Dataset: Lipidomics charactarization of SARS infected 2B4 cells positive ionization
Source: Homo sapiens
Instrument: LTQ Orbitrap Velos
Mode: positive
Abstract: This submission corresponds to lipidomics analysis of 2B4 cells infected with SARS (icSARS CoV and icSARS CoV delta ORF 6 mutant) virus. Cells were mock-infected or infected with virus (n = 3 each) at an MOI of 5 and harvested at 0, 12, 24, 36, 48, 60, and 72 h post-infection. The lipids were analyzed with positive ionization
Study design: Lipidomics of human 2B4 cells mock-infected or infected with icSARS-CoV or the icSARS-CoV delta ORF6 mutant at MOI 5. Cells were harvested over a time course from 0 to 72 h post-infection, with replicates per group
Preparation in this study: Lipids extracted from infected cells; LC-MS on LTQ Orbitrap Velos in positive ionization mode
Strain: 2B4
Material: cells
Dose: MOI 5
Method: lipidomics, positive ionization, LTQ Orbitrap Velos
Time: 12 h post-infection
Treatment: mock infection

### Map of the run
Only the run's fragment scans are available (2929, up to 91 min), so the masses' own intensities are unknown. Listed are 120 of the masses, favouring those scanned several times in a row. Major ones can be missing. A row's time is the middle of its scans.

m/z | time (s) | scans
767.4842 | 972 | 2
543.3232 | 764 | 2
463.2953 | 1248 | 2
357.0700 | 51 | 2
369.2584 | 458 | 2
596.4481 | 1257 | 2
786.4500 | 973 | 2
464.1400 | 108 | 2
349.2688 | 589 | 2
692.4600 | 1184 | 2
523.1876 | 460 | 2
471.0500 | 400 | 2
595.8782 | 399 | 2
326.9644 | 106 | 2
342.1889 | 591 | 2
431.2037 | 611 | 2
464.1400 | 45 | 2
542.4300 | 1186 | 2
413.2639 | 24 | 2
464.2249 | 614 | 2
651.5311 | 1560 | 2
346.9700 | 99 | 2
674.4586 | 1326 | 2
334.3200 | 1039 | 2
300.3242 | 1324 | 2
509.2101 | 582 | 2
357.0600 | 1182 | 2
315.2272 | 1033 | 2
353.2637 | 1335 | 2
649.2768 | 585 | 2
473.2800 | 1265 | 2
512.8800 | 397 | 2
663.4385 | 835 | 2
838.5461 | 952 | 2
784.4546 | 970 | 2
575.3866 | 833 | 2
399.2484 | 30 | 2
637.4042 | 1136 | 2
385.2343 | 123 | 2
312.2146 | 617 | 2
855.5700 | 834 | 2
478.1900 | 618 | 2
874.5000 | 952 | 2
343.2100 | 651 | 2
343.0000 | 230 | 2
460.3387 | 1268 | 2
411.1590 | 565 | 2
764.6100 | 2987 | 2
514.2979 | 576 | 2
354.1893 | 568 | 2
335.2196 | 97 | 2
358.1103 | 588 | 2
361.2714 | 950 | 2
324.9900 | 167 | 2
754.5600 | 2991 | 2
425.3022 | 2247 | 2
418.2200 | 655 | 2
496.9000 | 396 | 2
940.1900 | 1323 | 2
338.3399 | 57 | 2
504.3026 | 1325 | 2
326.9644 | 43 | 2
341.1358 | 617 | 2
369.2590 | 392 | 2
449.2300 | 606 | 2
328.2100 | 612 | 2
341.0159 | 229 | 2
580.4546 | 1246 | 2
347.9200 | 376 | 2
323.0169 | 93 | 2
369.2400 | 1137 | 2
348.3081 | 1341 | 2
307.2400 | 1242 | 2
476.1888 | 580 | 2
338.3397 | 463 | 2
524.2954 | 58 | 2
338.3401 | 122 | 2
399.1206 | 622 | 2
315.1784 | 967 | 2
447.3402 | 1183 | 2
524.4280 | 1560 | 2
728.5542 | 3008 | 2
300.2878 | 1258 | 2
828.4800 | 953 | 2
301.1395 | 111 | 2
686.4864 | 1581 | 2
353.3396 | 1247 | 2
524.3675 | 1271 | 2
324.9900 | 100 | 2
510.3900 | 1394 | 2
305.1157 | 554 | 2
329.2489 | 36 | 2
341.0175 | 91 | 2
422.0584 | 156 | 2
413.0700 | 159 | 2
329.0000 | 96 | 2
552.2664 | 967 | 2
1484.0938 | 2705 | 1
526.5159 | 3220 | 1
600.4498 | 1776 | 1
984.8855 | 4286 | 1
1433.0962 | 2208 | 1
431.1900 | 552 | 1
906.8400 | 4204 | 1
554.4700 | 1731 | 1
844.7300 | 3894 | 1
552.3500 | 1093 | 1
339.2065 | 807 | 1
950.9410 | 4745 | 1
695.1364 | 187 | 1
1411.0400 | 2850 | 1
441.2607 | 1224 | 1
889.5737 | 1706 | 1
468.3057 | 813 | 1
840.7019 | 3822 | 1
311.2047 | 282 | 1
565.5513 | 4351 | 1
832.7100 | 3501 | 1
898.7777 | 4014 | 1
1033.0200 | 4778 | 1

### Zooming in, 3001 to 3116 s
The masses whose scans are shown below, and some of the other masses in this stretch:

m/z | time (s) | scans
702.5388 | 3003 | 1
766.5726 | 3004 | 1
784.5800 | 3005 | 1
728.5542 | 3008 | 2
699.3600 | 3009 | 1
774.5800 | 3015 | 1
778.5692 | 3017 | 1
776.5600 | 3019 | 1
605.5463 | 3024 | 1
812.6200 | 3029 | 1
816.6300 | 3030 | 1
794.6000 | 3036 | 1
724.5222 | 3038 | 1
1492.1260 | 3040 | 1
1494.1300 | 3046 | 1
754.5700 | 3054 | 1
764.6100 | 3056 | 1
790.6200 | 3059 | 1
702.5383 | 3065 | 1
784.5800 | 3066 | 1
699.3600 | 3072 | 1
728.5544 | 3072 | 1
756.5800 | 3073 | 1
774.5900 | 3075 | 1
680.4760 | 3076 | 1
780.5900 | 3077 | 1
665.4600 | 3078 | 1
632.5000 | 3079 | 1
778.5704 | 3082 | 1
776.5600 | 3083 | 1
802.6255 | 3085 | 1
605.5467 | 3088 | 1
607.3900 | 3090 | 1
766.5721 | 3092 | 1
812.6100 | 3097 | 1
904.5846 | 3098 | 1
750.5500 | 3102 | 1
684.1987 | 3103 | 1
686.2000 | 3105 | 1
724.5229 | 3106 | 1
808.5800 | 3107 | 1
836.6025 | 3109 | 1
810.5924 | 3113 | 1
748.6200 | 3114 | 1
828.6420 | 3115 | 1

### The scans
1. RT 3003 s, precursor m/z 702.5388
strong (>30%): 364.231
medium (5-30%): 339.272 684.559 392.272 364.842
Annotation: The ion is C39H77NO7P+. This scan alone may not settle the call.

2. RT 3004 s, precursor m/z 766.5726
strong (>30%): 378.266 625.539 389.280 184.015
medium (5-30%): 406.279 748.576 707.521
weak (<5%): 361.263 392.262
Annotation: Best ion formula, uncertain: C44H81NO7P+. Class: Glycerophospholipids. This scan alone may not settle the call.
Annotated peaks:
  184.015: C7H7NO3P+

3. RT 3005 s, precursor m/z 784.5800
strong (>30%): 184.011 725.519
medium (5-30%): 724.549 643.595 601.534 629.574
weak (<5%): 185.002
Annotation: Best ion formula, uncertain: C44H83NO8P+. This ion alone may not settle the call.

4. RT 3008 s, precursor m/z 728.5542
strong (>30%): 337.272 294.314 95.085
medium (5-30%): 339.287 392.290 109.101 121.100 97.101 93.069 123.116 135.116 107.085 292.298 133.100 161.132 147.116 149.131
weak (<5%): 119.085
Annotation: Best ion formula, uncertain: C41H79NO7P+. This scan alone may not settle the call.
Annotated peaks:
  339.287: C21H39O3+
  337.272: C21H37O3+
  294.314: C20H40N+
  292.298: C20H38N+
  161.132: C12H17+
  149.131: C11H17+
  147.116: C11H15+
  135.116: C10H15+
  133.100: C10H13+
  123.116: C9H15+
  121.100: C9H13+
  119.085: C9H11+
  109.101: C8H13+
  107.085: C8H11+
  97.101: C7H13+
  95.085: C7H11+
  93.069: C7H9+

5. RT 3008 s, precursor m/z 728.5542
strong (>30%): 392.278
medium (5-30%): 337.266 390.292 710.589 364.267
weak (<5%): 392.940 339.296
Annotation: Best ion formula, uncertain: C41H79NO7P+.
Annotated peaks:
  392.278: C23H38NO4+

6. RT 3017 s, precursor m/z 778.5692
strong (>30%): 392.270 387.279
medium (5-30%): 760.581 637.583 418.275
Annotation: Best ion formula, uncertain: C45H81NO7P+. This scan alone may not settle the call.

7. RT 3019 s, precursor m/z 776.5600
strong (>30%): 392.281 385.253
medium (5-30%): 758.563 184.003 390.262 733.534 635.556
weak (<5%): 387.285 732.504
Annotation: Best ion formula, uncertain: C45H79NO7P+. This scan alone may not settle the call.
Annotated peaks:
  392.281: C23H38NO4+
  390.262: C23H36NO4+
  387.285: C25H39O3+

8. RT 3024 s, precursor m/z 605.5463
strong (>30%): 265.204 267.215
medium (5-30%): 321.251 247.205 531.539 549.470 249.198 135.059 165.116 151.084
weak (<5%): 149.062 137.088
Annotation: Best ion formula, uncertain: C39H73O4+. This scan alone may not settle the call.

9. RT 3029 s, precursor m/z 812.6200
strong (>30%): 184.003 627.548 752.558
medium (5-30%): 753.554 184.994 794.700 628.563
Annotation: Tentatively the lipid PC 38:3 (C46H86NO8P, [M+H]+). This scan alone may not settle the call.
Annotated peaks:
  752.558: C43H79NO7P+ (C3H8O lost)
  628.563: C41H74NO3+

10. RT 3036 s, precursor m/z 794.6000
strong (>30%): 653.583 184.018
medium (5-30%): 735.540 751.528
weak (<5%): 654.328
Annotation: Best ion formula, uncertain: C46H85NO7P+. This scan alone may not settle the call. Some main peaks are unassigned, so the spectrum may be mixed.

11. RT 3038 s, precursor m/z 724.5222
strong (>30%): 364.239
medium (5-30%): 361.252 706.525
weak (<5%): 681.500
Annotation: Best ion formula, uncertain: C41H75NO7P+. This scan alone may not settle the call.

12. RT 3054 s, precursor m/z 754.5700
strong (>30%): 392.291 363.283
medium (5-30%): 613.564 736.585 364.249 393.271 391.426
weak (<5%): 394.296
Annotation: The ion is C43H81NO7P+. Class: Glycerophospholipids.
Annotated peaks:
  613.564: C38H78O3P+
  391.426: C28H55+
  364.249: C21H34NO4+

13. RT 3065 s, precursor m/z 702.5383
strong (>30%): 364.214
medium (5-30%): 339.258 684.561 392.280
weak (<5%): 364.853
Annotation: Best ion formula, uncertain: C39H77NO7P+.

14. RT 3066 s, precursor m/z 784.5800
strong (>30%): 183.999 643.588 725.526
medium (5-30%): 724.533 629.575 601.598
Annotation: Best ion formula, uncertain: C44H83NO8P+. This scan alone may not settle the call.
Annotated peaks:
  183.999: C3H7NO6P+

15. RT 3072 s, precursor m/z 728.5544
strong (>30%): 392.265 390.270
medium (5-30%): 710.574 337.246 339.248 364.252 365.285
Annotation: Best ion formula, uncertain: C41H79NO7P+. Class: Glycerophospholipids. This scan alone may not settle the call.
Annotated peaks:
  339.248: C20H35O4+
  337.246: C17H38O4P+

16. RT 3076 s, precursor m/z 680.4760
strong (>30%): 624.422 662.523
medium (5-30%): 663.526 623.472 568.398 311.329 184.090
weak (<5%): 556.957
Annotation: Best ion formula, uncertain: C42H67NO4P+. This ion alone may not settle the call.
Annotated peaks:
  624.422: C38H59NO4P+ (C4H8 lost)
  311.329: C21H43O+

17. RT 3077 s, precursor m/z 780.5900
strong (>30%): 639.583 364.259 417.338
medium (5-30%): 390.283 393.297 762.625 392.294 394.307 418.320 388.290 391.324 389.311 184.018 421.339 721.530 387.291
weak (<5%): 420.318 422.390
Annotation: Best ion formula, uncertain: C45H83NO7P+. Class: Glycerophospholipids. This scan alone may not settle the call.
Annotated peaks:
  420.318: C22H47NO4P+
  393.297: C24H41O4+

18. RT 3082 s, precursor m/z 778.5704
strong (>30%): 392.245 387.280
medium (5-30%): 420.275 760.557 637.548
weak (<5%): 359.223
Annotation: Probably PE O-40:6, C45H80NO7P, as [M+H]+. This scan alone may not settle the call.
Annotated peaks:
  760.557: C45H79NO6P+ (H2O lost)

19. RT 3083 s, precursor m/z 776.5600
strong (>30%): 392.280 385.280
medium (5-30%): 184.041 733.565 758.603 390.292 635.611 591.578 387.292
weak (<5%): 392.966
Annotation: Best ion formula, uncertain: C45H79NO7P+. This scan alone may not settle the call.
Annotated peaks:
  591.578: C43H75+
  392.280: C23H38NO4+

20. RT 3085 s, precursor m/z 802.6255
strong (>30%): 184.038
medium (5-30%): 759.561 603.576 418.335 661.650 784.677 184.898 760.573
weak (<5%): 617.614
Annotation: Best ion formula, uncertain: C45H89NO8P+. This scan alone may not settle the call.
Annotated peaks:
  661.650: C44H85O3+
  603.576: C37H80O3P+

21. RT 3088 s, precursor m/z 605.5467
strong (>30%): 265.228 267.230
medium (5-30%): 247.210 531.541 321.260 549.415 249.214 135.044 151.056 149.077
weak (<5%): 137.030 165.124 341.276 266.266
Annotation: Best ion formula, uncertain: C39H73O4+. This scan alone may not settle the call.

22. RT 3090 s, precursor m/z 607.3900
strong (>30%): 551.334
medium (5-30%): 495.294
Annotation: Best ion formula, uncertain: C38H56O4P+. This scan alone may not settle the call. Some main peaks are unassigned, so the spectrum may be mixed.

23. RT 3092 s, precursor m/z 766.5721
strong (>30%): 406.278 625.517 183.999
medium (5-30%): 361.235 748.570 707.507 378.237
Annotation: Best ion formula, uncertain: C44H81NO7P+.

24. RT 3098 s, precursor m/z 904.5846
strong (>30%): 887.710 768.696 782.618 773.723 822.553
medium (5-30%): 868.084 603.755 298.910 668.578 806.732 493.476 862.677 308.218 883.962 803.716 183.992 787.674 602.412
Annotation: Best ion formula, uncertain: C47H87NO13P+. Some main peaks are unassigned, so the spectrum may be mixed.

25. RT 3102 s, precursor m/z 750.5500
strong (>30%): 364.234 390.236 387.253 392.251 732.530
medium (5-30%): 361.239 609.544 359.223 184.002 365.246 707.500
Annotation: Tentative formulas, best first: C43H76NO9+ 0.27. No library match.

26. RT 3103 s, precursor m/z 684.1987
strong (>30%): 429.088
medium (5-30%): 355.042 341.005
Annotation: Likely siloxane background ion. This scan alone may not settle the call.

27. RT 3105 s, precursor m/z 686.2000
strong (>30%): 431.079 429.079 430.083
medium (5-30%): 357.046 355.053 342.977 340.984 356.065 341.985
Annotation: Likely siloxane background ion. This scan alone may not settle the call.

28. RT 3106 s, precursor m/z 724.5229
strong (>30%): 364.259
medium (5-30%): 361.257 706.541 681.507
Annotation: Best ion formula, uncertain: C41H75NO7P+.

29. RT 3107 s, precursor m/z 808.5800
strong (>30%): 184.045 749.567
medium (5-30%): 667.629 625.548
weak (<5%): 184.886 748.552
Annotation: Best ion formula, uncertain: C46H83NO8P+. This scan alone may not settle the call.

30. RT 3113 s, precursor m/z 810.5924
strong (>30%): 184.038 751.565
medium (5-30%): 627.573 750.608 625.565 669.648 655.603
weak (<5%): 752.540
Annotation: Best ion formula, uncertain: C46H85NO8P+. This scan alone may not settle the call.
Annotated peaks:
  751.565: C44H80O7P+ (C2H5NO lost)
  655.603: C44H79O3+
  627.573: C42H75O3+
  625.565: C39H78O3P+

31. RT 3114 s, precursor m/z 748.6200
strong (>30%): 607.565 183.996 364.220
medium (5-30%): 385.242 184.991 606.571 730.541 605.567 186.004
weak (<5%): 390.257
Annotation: Best ion formula, uncertain: C42H87NO7P+. This scan alone may not settle the call.
Annotated peaks:
  607.565: C39H75O4+
  605.567: C36H78O4P+

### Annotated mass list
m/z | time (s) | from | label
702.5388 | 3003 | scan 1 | probably C39H77NO7P+
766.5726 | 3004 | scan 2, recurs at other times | tentatively C44H81NO7P+ (perhaps background, or a peak's tail)
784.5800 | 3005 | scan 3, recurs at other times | tentatively C44H83NO8P+ (perhaps background, or a peak's tail)
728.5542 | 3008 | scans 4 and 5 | tentatively C41H79NO7P+
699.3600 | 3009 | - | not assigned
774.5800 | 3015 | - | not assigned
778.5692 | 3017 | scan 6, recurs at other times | tentatively C45H81NO7P+ (perhaps background, or a peak's tail)
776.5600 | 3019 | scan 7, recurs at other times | tentatively C45H79NO7P+ (perhaps background, or a peak's tail)
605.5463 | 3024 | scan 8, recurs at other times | tentatively C39H73O4+ (perhaps background, or a peak's tail)
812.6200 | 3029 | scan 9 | tentatively PC 38:3, C46H86NO8P [M+H]+
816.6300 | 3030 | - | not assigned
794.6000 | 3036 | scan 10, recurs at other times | tentatively C46H85NO7P+ (the spectrum may be mixed) (perhaps background, or a peak's tail)
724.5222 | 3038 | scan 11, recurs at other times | tentatively C41H75NO7P+ (perhaps background, or a peak's tail)
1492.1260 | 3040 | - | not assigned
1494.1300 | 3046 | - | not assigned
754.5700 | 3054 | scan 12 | C43H81NO7P+
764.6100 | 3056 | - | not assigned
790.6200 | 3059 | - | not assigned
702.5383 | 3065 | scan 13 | tentatively C39H77NO7P+
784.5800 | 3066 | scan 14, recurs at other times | tentatively C44H83NO8P+ (perhaps background, or a peak's tail)
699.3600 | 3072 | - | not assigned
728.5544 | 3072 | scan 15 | tentatively C41H79NO7P+
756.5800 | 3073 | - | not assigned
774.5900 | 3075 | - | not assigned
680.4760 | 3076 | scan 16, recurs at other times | tentatively C42H67NO4P+ (perhaps background, or a peak's tail)
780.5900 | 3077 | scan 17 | tentatively C45H83NO7P+
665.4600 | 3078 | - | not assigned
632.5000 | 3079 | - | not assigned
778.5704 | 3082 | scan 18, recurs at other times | likely PE O-40:6, C45H80NO7P [M+H]+ (perhaps background, or a peak's tail)
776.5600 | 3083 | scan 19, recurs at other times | tentatively C45H79NO7P+ (perhaps background, or a peak's tail)
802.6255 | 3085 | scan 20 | tentatively C45H89NO8P+
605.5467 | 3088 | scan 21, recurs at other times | tentatively C39H73O4+ (perhaps background, or a peak's tail)
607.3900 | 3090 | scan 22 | tentatively C38H56O4P+ (the spectrum may be mixed)
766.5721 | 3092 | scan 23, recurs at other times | tentatively C44H81NO7P+ (perhaps background, or a peak's tail)
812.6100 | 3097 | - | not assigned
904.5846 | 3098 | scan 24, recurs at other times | tentatively C47H87NO13P+ (the spectrum may be mixed) (perhaps background, or a peak's tail)
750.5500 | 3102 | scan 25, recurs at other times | not assigned (perhaps background, or a peak's tail)
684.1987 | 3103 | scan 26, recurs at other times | probably a siloxane background ion (perhaps background, or a peak's tail)
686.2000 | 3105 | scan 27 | probably a siloxane background ion
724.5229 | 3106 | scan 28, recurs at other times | tentatively C41H75NO7P+ (perhaps background, or a peak's tail)
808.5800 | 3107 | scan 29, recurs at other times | tentatively C46H83NO8P+ (perhaps background, or a peak's tail)
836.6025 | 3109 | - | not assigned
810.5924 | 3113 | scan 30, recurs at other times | tentatively C46H85NO8P+ (perhaps background, or a peak's tail)
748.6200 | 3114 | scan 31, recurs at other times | tentatively C42H87NO7P+ (perhaps background, or a peak's tail)
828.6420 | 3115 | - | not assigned